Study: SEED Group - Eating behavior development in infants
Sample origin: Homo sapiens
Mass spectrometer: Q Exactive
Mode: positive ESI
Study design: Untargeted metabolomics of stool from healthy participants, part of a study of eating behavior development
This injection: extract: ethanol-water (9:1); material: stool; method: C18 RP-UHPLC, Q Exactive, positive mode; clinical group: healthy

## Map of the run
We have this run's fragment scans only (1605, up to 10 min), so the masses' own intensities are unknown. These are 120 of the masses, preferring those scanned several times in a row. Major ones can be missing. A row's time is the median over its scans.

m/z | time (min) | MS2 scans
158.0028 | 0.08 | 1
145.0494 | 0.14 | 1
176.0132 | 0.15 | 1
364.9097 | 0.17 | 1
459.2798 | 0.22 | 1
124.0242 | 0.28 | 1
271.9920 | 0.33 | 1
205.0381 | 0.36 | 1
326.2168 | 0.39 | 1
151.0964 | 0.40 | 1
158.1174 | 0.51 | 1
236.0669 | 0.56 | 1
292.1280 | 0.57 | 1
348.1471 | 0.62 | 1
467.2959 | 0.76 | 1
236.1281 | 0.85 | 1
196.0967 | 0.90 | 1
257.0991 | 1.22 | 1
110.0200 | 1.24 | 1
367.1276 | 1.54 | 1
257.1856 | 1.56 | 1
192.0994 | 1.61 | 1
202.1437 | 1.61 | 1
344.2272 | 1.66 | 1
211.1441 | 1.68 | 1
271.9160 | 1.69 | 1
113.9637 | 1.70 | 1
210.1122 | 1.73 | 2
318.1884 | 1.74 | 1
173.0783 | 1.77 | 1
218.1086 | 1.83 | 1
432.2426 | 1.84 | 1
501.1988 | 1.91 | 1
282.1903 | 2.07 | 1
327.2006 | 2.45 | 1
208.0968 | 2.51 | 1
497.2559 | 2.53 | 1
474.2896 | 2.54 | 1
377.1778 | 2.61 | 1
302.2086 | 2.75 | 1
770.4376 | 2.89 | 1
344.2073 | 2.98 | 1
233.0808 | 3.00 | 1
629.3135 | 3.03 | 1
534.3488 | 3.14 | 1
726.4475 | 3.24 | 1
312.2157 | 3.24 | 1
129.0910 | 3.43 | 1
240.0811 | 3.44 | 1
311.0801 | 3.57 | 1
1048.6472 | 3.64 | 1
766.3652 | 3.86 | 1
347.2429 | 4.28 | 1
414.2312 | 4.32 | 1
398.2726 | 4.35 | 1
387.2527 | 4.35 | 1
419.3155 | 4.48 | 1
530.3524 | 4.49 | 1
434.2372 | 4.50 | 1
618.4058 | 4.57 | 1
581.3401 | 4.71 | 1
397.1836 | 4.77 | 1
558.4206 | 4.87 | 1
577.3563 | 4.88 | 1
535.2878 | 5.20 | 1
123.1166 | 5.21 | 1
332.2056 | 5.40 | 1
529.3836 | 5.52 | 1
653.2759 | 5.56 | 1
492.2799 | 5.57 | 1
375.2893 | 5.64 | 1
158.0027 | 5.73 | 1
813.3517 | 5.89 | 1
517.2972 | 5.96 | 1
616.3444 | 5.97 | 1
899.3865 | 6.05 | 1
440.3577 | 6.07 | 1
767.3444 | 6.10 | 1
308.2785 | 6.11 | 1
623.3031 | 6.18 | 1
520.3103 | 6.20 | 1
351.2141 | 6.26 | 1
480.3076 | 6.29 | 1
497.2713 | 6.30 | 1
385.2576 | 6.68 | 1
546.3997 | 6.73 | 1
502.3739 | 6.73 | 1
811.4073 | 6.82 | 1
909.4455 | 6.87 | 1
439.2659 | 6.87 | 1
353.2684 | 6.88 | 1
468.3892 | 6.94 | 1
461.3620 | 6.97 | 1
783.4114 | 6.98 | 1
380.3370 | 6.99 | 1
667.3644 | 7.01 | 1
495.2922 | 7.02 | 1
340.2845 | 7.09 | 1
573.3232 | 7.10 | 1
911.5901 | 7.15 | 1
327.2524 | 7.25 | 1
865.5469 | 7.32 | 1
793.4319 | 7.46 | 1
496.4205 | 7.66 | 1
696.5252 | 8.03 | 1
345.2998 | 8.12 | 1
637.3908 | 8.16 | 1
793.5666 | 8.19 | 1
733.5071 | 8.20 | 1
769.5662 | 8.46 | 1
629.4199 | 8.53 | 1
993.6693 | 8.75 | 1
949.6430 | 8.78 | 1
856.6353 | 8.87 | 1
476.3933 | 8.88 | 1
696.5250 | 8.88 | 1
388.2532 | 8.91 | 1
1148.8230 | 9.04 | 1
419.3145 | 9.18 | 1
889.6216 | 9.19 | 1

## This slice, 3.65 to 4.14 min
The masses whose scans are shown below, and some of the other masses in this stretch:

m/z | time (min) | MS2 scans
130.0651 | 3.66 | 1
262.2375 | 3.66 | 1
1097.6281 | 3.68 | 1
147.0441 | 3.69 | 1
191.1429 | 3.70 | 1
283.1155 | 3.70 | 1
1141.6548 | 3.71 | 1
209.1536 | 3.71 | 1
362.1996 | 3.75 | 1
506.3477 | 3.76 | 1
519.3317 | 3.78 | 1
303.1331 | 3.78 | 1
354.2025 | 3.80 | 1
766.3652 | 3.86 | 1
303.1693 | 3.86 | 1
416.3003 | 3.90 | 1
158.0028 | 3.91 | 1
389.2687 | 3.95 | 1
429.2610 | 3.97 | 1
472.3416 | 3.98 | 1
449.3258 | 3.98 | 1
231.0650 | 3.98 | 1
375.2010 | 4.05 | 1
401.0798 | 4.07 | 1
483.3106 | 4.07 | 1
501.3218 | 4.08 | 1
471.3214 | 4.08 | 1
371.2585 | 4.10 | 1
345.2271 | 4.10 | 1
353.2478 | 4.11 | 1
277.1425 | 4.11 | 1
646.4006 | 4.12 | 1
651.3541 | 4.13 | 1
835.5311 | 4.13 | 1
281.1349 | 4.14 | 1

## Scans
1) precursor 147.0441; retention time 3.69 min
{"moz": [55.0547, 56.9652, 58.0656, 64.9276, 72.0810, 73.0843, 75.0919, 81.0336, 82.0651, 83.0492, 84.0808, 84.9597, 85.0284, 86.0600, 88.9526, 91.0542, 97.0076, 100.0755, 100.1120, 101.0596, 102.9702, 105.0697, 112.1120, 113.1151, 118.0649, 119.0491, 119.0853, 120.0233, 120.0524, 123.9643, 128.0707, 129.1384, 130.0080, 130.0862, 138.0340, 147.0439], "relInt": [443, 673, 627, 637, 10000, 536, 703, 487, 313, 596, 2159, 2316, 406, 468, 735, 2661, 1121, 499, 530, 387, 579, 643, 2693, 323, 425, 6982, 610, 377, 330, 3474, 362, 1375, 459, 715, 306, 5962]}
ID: Neutral losses: CO to 119.0491. By mass alone: 91.0542 C7H7+, 84.0808 C5H10N+, 83.0492 C5H7O+, 72.0810 C4H10N+, 58.0656 C3H8N+. No confident formula. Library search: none.

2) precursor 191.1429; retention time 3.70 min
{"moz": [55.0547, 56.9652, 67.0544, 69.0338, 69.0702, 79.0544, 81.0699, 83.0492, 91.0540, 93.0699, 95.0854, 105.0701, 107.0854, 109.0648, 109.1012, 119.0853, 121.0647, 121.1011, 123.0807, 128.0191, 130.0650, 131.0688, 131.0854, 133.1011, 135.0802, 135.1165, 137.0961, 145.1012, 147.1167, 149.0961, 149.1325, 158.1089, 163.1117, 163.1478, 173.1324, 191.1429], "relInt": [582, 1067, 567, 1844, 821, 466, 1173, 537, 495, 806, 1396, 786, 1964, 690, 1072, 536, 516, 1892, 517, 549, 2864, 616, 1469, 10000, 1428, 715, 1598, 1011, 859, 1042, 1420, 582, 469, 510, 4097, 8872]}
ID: Ion formula C13H19O+; adduct and structure open. (p = 1.00).
Peak formulas, by exact mass: m/z 191.1429 C13H19O+ (precursor); m/z 173.1324 C13H17+; m/z 163.1478 C12H19+; m/z 163.1117 C11H15O+; m/z 149.1325 C11H17+; m/z 149.0961 C10H13O+; m/z 147.1167 C11H15+; m/z 145.1012 C11H13+; m/z 137.0961 C9H13O+; m/z 135.1165 C10H15+; m/z 135.0802 C9H11O+; m/z 131.0854 C10H11+; m/z 123.0807 C8H11O+; m/z 121.1011 C9H13+; m/z 121.0647 C8H9O+; m/z 119.0853 C9H11+; m/z 109.1012 C8H13+; m/z 109.0648 C7H9O+; m/z 107.0854 C8H11+; m/z 105.0701 C8H9+; m/z 95.0854 C7H11+; m/z 93.0699 C7H9+; m/z 91.0540 C7H7+; m/z 83.0492 C5H7O+; m/z 81.0699 C6H9+; m/z 79.0544 C6H7+; m/z 69.0702 C5H9+; m/z 69.0338 C4H5O+; m/z 67.0544 C5H7+; m/z 55.0547 C4H7+

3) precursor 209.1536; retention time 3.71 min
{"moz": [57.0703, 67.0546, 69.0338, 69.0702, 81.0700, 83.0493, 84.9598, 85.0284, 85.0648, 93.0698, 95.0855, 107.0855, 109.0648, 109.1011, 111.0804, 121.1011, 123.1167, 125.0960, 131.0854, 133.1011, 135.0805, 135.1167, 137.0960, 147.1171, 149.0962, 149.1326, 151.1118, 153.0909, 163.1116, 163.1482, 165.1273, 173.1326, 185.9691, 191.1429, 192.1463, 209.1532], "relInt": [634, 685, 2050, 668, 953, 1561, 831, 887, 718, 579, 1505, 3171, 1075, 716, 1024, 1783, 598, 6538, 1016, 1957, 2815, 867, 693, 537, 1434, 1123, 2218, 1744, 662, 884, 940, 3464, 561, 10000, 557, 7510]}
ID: Ion formula C13H21O2+; adduct and structure open. (p = 1.00).
Ranked candidates for C13H20O2 [M+H]+: CC(=O)C=CC12OC1(C)CCCC2(C)C: 0.19; Theaspirone, CC1=CC(=O)CC(C)(C)C12CCC(C)O2: 0.03; none of these: 0.78
Peak formulas, by exact mass: m/z 209.1532 C13H21O2+ (precursor); m/z 191.1429 C13H19O+; m/z 173.1326 C13H17+; m/z 165.1273 C11H17O+; m/z 163.1482 C12H19+; m/z 163.1116 C11H15O+; m/z 153.0909 C9H13O2+; m/z 151.1118 C10H15O+; m/z 149.1326 C11H17+; m/z 149.0962 C10H13O+; m/z 147.1171 C11H15+; m/z 137.0960 C9H13O+; m/z 135.1167 C10H15+; m/z 135.0805 C9H11O+; m/z 131.0854 C10H11+; m/z 125.0960 C8H13O+; m/z 123.1167 C9H15+; m/z 121.1011 C9H13+; m/z 111.0804 C7H11O+; m/z 109.1011 C8H13+; m/z 109.0648 C7H9O+; m/z 107.0855 C8H11+; m/z 95.0855 C7H11+; m/z 93.0698 C7H9+; m/z 85.0648 C5H9O+; m/z 85.0284 C4H5O2+; m/z 83.0493 C5H7O+; m/z 81.0700 C6H9+; m/z 69.0702 C5H9+; m/z 69.0338 C4H5O+; m/z 67.0546 C5H7+; m/z 57.0703 C4H9+

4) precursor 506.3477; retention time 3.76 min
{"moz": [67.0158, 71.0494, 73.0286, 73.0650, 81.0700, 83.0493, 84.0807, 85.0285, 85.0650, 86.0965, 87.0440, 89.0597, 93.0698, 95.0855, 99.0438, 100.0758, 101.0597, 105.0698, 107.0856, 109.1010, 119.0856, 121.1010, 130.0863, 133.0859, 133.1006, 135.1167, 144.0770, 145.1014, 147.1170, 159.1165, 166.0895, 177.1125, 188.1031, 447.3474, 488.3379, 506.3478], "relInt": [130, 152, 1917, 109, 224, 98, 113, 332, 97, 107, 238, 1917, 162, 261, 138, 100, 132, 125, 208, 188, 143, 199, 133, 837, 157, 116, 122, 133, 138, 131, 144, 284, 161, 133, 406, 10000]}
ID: Ion formula probably C29H48NO6+. (p = 0.89).
Peak formulas, by exact mass: m/z 506.3478 C29H48NO6+ (precursor); m/z 488.3379 C29H46NO5+; m/z 447.3474 C28H47O4+; m/z 159.1165 C12H15+; m/z 147.1170 C11H15+; m/z 145.1014 C11H13+; m/z 135.1167 C10H15+; m/z 130.0863 C6H12NO2+; m/z 121.1010 C9H13+; m/z 119.0856 C9H11+; m/z 109.1010 C8H13+; m/z 107.0856 C8H11+; m/z 105.0698 C8H9+; m/z 101.0597 C5H9O2+; m/z 100.0758 C5H10NO+; m/z 99.0438 C5H7O2+; m/z 95.0855 C7H11+; m/z 93.0698 C7H9+; m/z 87.0440 C4H7O2+; m/z 86.0965 C5H12N+; m/z 85.0650 C5H9O+; m/z 85.0285 C4H5O2+; m/z 84.0807 C5H10N+; m/z 83.0493 C5H7O+; m/z 81.0700 C6H9+; m/z 73.0650 C4H9O+; m/z 73.0286 C3H5O2+; m/z 71.0494 C4H7O+

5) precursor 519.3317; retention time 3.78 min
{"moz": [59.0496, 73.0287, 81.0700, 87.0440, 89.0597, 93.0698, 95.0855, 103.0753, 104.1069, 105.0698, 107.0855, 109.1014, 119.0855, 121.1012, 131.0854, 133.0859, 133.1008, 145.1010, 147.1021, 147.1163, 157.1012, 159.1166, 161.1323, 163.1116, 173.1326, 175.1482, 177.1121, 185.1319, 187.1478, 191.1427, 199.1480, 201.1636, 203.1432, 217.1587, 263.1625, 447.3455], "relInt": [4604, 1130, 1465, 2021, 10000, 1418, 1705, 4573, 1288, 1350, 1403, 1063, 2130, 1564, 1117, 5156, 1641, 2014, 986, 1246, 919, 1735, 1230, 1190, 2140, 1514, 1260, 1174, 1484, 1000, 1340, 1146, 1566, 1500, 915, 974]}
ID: Ion formula probably C30H47O7+. (p = 0.82).
Peak formulas, by exact mass: m/z 447.3455 C28H47O4+; m/z 217.1587 C15H21O+; m/z 203.1432 C14H19O+; m/z 201.1636 C15H21+; m/z 199.1480 C15H19+; m/z 191.1427 C13H19O+; m/z 187.1478 C14H19+; m/z 185.1319 C14H17+; m/z 175.1482 C13H19+; m/z 173.1326 C13H17+; m/z 163.1116 C11H15O+; m/z 161.1323 C12H17+; m/z 159.1166 C12H15+; m/z 157.1012 C12H13+; m/z 147.1163 C11H15+; m/z 147.1021 C7H15O3+; m/z 145.1010 C11H13+; m/z 131.0854 C10H11+; m/z 121.1012 C9H13+; m/z 119.0855 C9H11+; m/z 109.1014 C8H13+; m/z 107.0855 C8H11+; m/z 105.0698 C8H9+; m/z 103.0753 C5H11O2+; m/z 95.0855 C7H11+; m/z 93.0698 C7H9+; m/z 87.0440 C4H7O2+; m/z 81.0700 C6H9+; m/z 73.0287 C3H5O2+; m/z 59.0496 C3H7O+

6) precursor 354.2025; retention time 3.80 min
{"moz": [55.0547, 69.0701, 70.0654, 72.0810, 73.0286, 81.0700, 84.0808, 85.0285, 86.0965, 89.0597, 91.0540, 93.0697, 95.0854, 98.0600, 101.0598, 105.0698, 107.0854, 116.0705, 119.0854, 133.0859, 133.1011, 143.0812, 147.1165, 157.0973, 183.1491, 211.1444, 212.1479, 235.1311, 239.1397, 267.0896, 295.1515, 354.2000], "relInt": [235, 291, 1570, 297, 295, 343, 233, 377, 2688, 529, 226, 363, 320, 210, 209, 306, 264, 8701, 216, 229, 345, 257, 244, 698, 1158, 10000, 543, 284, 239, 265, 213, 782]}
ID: C17H28N3O5+; most likely C17H27N3O5 as [M+H]+. No structure assigned. (p = 0.71).
Peak formulas, by exact mass: m/z 354.2000 C17H28N3O5+ (precursor); m/z 211.1444 C11H19N2O2+; m/z 183.1491 C10H19N2O+; m/z 157.0973 C7H13N2O2+; m/z 116.0705 C5H10NO2+; m/z 86.0965 C5H12N+; m/z 70.0654 C4H8N+

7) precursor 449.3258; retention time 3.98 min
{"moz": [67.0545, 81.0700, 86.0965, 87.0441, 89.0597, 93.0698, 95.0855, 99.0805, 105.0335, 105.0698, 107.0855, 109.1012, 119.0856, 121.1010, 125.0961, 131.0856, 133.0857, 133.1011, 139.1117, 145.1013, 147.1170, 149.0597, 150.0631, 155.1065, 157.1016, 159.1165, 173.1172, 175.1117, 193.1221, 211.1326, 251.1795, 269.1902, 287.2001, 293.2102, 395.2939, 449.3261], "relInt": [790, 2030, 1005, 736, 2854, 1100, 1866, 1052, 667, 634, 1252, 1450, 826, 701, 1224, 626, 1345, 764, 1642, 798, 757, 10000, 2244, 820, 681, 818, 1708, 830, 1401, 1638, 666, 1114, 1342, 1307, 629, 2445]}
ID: By mass alone: 159.1165 C12H15+, 157.1016 C12H13+, 147.1170 C11H15+, 145.1013 C11H13+, 131.0856 C10H11+, 121.1010 C9H13+, 119.0856 C9H11+, 109.1012 C8H13+, 107.0855 C8H11+, 105.0698 C8H9+, 99.0805 C6H11O+, 95.0855 C7H11+, 93.0698 C7H9+, 89.0597 C4H9O2+, 87.0441 C4H7O2+, 86.0965 C5H12N+, 81.0700 C6H9+, 67.0545 C5H7+. No confident formula. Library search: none.

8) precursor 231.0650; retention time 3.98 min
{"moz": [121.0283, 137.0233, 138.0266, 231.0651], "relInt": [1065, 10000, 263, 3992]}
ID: Tentatively 2,4,4'-Trihydroxybenzophenone, O=C(c1ccc(O)cc1)c1ccc(O)cc1O or a related isomer (C13H10O4, [M+H]+). (p = 0.56).
Ranked candidates for C13H10O4 [M+H]+: 2,4,4'-Trihydroxybenzophenone, O=C(c1ccc(O)cc1)c1ccc(O)cc1O: 0.13; none of these: 0.87
Peak formulas, by exact mass: m/z 231.0651 C13H11O4+ (precursor); m/z 137.0233 C7H5O3+; m/z 121.0283 C7H5O2+

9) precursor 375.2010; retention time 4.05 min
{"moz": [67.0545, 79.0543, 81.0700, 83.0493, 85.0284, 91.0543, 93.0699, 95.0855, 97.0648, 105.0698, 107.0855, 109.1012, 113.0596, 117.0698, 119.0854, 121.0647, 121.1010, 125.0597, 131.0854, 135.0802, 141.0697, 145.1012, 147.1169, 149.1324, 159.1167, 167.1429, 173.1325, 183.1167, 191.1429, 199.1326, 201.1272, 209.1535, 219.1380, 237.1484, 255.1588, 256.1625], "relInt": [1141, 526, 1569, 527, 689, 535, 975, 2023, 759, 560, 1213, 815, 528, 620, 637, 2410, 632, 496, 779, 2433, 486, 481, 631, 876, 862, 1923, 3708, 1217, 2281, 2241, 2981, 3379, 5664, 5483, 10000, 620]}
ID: C18H31O8+; most likely C18H30O8 as [M+H]+. No structure assigned. (p = 0.81).
Peak formulas, by exact mass: m/z 255.1588 C14H23O4+; m/z 237.1484 C14H21O3+; m/z 209.1535 C13H21O2+; m/z 201.1272 C14H17O+; m/z 199.1326 C11H19O3+; m/z 191.1429 C13H19O+; m/z 183.1167 C14H15+; m/z 173.1325 C13H17+; m/z 167.1429 C11H19O+; m/z 159.1167 C12H15+; m/z 149.1324 C11H17+; m/z 147.1169 C11H15+; m/z 145.1012 C11H13+; m/z 141.0697 C11H9+; m/z 135.0802 C9H11O+; m/z 131.0854 C10H11+; m/z 125.0597 C7H9O2+; m/z 121.1010 C9H13+; m/z 121.0647 C8H9O+; m/z 119.0854 C9H11+; m/z 117.0698 C9H9+; m/z 113.0596 C6H9O2+; m/z 109.1012 C8H13+; m/z 107.0855 C8H11+; m/z 105.0698 C8H9+; m/z 97.0648 C6H9O+; m/z 95.0855 C7H11+; m/z 93.0699 C7H9+; m/z 91.0543 C7H7+; m/z 85.0284 C4H5O2+; m/z 83.0493 C5H7O+; m/z 81.0700 C6H9+; m/z 79.0543 C6H7+; m/z 67.0545 C5H7+

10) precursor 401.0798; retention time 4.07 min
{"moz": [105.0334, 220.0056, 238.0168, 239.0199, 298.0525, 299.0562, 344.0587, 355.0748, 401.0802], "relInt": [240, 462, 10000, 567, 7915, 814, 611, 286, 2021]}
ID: Ion formula probably C19H17N2O6S+. (p = 0.60).
Peak formulas, by exact mass: m/z 401.0802 C19H17N2O6S+ (precursor); m/z 344.0587 C17H14NO5S+; m/z 298.0525 C16H12NO3S+; m/z 238.0168 C10H8NO4S+; m/z 220.0056 C10H6NO3S+

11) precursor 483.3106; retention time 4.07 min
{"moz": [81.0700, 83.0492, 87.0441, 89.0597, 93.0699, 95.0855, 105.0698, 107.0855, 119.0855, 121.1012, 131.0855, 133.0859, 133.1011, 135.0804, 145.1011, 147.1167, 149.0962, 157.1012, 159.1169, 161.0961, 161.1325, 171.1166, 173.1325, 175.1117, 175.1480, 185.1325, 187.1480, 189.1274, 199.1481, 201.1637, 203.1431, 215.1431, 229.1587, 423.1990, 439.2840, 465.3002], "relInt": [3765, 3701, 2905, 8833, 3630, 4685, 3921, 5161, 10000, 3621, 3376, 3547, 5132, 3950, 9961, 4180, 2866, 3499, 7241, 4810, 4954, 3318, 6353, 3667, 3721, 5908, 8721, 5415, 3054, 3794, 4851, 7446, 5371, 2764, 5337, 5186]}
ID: Ion formula probably C30H43O5+. (p = 0.88).
Peak formulas, by exact mass: m/z 465.3002 C30H41O4+; m/z 439.2840 C28H39O4+; m/z 229.1587 C16H21O+; m/z 215.1431 C15H19O+; m/z 203.1431 C14H19O+; m/z 201.1637 C15H21+; m/z 199.1481 C15H19+; m/z 189.1274 C13H17O+; m/z 187.1480 C14H19+; m/z 185.1325 C14H17+; m/z 175.1480 C13H19+; m/z 175.1117 C12H15O+; m/z 173.1325 C13H17+; m/z 171.1166 C13H15+; m/z 161.1325 C12H17+; m/z 161.0961 C11H13O+; m/z 159.1169 C12H15+; m/z 157.1012 C12H13+; m/z 149.0962 C10H13O+; m/z 147.1167 C11H15+; m/z 145.1011 C11H13+; m/z 135.0804 C9H11O+; m/z 131.0855 C10H11+; m/z 121.1012 C9H13+; m/z 119.0855 C9H11+; m/z 107.0855 C8H11+; m/z 105.0698 C8H9+; m/z 95.0855 C7H11+; m/z 93.0699 C7H9+; m/z 87.0441 C4H7O2+; m/z 83.0492 C5H7O+; m/z 81.0700 C6H9+

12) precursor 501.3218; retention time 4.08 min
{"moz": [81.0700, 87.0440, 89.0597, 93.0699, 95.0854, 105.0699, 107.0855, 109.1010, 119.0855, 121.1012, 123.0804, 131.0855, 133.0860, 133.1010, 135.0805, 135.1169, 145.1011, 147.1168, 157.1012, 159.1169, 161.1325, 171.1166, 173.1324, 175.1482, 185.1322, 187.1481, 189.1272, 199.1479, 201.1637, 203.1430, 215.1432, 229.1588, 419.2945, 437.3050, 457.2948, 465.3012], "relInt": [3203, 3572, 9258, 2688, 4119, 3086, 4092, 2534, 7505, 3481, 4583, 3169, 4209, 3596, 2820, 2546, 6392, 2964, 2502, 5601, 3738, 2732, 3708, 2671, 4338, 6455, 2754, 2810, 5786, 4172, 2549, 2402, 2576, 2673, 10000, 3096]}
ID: Ion formula probably C30H45O6+. (p = 0.60).
Peak formulas, by exact mass: m/z 465.3012 C30H41O4+; m/z 457.2948 C28H41O5+; m/z 437.3050 C29H41O3+; m/z 419.2945 C29H39O2+; m/z 229.1588 C16H21O+; m/z 215.1432 C15H19O+; m/z 203.1430 C14H19O+; m/z 201.1637 C15H21+; m/z 199.1479 C15H19+; m/z 189.1272 C13H17O+; m/z 187.1481 C14H19+; m/z 185.1322 C14H17+; m/z 175.1482 C13H19+; m/z 173.1324 C13H17+; m/z 171.1166 C13H15+; m/z 161.1325 C12H17+; m/z 159.1169 C12H15+; m/z 157.1012 C12H13+; m/z 147.1168 C11H15+; m/z 145.1011 C11H13+; m/z 135.1169 C10H15+; m/z 135.0805 C9H11O+; m/z 131.0855 C10H11+; m/z 123.0804 C8H11O+; m/z 121.1012 C9H13+; m/z 119.0855 C9H11+; m/z 109.1010 C8H13+; m/z 107.0855 C8H11+; m/z 105.0699 C8H9+; m/z 95.0854 C7H11+; m/z 93.0699 C7H9+; m/z 87.0440 C4H7O2+; m/z 81.0700 C6H9+

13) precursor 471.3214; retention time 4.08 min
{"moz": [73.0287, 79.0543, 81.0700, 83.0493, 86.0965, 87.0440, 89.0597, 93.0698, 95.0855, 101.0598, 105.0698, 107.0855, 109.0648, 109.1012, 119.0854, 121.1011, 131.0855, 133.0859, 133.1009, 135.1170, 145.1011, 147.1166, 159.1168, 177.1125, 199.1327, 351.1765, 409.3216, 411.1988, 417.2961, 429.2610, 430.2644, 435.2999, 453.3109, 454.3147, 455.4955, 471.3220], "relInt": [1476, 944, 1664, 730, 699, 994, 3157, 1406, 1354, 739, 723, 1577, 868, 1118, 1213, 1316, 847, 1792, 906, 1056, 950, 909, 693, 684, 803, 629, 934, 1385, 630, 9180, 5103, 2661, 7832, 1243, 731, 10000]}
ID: Ion formula probably C28H43N2O4+. (p = 0.58).
Ranked candidates for C28H42N2O4 [M+H]+: CCOC(=O)c1cnn(CC(=O)C2CCC3C4CCC5CC(C)(O)CCC5(C)C4CCC23C)c1: 0.31; CC(O)C12Cc3c(CO)c(CO)nn3CC1CC1C3CC=C4CC(O)CCC4(C)C3CCC12C: 0.07; COCC1(O)CCC2(C)C(CCC3C2CCC2(C)C(C(=O)Cn4cc(C(C)=O)cn4)CCC32)C1: 0.03; none of these: 0.59
Peak formulas, by exact mass: m/z 471.3220 C28H43N2O4+ (precursor); m/z 453.3109 C28H41N2O3+; m/z 435.2999 C28H39N2O2+; m/z 409.3216 C27H41N2O+; m/z 199.1327 C11H19O3+; m/z 159.1168 C12H15+; m/z 147.1166 C11H15+; m/z 145.1011 C11H13+; m/z 135.1170 C10H15+; m/z 131.0855 C10H11+; m/z 121.1011 C9H13+; m/z 119.0854 C9H11+; m/z 109.1012 C8H13+; m/z 109.0648 C7H9O+; m/z 107.0855 C8H11+; m/z 105.0698 C8H9+; m/z 101.0598 C5H9O2+; m/z 95.0855 C7H11+; m/z 93.0698 C7H9+; m/z 87.0440 C4H7O2+; m/z 86.0965 C5H12N+; m/z 83.0493 C5H7O+; m/z 81.0700 C6H9+; m/z 79.0543 C6H7+; m/z 73.0287 C3H5O2+

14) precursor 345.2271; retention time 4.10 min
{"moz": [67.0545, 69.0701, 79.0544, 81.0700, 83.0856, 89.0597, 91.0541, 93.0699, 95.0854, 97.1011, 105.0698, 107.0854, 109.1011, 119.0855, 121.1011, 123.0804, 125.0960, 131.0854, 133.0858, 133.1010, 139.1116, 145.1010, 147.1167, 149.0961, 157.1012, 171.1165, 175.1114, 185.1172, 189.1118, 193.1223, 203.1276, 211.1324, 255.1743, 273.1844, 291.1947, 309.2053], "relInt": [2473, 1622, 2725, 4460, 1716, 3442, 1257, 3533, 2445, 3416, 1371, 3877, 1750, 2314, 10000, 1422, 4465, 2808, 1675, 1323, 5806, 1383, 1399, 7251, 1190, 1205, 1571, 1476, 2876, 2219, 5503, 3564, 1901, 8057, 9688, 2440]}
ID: C18H33O6+; most likely C18H32O6 as [M+H]+. No structure assigned. (p = 0.98).
Ranked candidates for C18H32O6 [M+H]+: delta14-9-PhytoF, CCC(O)C=CC(O)C1CC(O)C(CCCCCCCC(=O)O)O1: 0.13; FA 18:2+4O, CCC(O)C1CC(O)C(C=CC(O)CCCCCCCC(=O)O)O1: 0.08; delta10-13-PhytoF, CCC1OC(C(O)C=CC(O)CCCCCCCC(=O)O)CC1O: 0.06; delta14-10-PhytoF, CCC(O)C=CC1OC(C(O)CCCCCCCC(=O)O)CC1O: 0.04; none of these: 0.69
Peak formulas, by exact mass: m/z 309.2053 C18H29O4+; m/z 291.1947 C18H27O3+; m/z 273.1844 C18H25O2+; m/z 255.1743 C18H23O+; m/z 211.1324 C12H19O3+; m/z 203.1276 C10H19O4+; m/z 189.1118 C9H17O4+; m/z 185.1172 C10H17O3+; m/z 175.1114 C12H15O+; m/z 171.1165 C13H15+; m/z 157.1012 C12H13+; m/z 149.0961 C10H13O+; m/z 147.1167 C11H15+; m/z 145.1010 C11H13+; m/z 139.1116 C9H15O+; m/z 131.0854 C10H11+; m/z 125.0960 C8H13O+; m/z 123.0804 C8H11O+; m/z 121.1011 C9H13+; m/z 119.0855 C9H11+; m/z 109.1011 C8H13+; m/z 107.0854 C8H11+; m/z 105.0698 C8H9+; m/z 97.1011 C7H13+; m/z 95.0854 C7H11+; m/z 93.0699 C7H9+; m/z 91.0541 C7H7+; m/z 89.0597 C4H9O2+; m/z 83.0856 C6H11+; m/z 81.0700 C6H9+; m/z 79.0544 C6H7+; m/z 69.0701 C5H9+; m/z 67.0545 C5H7+

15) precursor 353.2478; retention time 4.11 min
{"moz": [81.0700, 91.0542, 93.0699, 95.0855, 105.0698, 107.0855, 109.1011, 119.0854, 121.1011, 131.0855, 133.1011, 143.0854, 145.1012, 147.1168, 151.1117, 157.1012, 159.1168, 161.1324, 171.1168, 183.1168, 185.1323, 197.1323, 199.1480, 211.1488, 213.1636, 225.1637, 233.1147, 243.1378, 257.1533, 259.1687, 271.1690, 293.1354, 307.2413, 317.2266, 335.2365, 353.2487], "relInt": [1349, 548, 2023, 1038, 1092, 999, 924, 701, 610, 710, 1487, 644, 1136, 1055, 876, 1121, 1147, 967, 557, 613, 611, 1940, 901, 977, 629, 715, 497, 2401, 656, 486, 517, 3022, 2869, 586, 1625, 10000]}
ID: Ion formula C24H33O2+; adduct and structure open. (p = 0.99).
Peak formulas, by exact mass: m/z 353.2487 C24H33O2+ (precursor); m/z 335.2365 C24H31O+; m/z 317.2266 C24H29+; m/z 307.2413 C23H31+; m/z 271.1690 C18H23O2+; m/z 259.1687 C17H23O2+; m/z 257.1533 C17H21O2+; m/z 243.1378 C16H19O2+; m/z 225.1637 C17H21+; m/z 213.1636 C16H21+; m/z 211.1488 C16H19+; m/z 199.1480 C15H19+; m/z 197.1323 C15H17+; m/z 185.1323 C14H17+; m/z 183.1168 C14H15+; m/z 171.1168 C13H15+; m/z 161.1324 C12H17+; m/z 159.1168 C12H15+; m/z 157.1012 C12H13+; m/z 151.1117 C10H15O+; m/z 147.1168 C11H15+; m/z 145.1012 C11H13+; m/z 143.0854 C11H11+; m/z 131.0855 C10H11+; m/z 121.1011 C9H13+; m/z 119.0854 C9H11+; m/z 109.1011 C8H13+; m/z 107.0855 C8H11+; m/z 105.0698 C8H9+; m/z 95.0855 C7H11+; m/z 93.0699 C7H9+; m/z 91.0542 C7H7+; m/z 81.0700 C6H9+

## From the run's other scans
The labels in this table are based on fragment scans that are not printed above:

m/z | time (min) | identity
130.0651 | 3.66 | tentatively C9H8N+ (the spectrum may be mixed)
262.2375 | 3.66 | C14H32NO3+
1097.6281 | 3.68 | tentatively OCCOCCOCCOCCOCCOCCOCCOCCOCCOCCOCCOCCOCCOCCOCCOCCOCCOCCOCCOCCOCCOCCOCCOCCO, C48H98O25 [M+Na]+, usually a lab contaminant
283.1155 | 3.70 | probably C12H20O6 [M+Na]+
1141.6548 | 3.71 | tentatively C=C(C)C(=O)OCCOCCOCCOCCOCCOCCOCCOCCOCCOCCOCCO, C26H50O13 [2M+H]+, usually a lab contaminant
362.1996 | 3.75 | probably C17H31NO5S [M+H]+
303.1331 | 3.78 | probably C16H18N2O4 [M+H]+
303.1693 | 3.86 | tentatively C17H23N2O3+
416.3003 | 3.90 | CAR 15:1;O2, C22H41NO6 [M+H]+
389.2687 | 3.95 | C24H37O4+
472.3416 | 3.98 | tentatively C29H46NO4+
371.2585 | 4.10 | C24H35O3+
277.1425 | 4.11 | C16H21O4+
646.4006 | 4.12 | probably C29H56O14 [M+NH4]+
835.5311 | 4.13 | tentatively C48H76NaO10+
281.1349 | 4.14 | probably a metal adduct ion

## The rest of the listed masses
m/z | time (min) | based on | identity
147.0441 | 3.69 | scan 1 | unknown
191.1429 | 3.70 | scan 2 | C13H19O+
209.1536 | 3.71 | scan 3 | C13H21O2+
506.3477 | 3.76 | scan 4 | tentatively C29H48NO6+
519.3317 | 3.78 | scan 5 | tentatively C30H47O7+
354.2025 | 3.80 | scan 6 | probably C17H27N3O5 [M+H]+
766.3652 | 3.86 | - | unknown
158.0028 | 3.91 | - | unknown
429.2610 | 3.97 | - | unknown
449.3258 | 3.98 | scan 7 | unknown
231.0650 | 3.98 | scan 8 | tentatively 2,4,4'-Trihydroxybenzophenone or an isomer, C13H10O4 [M+H]+
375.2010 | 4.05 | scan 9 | probably C18H30O8 [M+H]+
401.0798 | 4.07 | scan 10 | tentatively C19H17N2O6S+
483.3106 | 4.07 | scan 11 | tentatively C30H43O5+
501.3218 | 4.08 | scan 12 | tentatively C30H45O6+
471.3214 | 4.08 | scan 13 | tentatively C28H43N2O4+
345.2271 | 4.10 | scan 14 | probably C18H32O6 [M+H]+
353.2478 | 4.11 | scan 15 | C24H33O2+
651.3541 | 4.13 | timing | probably [M+Na]+ of the molecule that gives 646.4006 (C29H56O14)

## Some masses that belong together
- At 4.12 min, 2 masses probably come from one molecule, C29H56O14: 646.4006 [M+NH4]+ and 651.3541 [M+Na]+.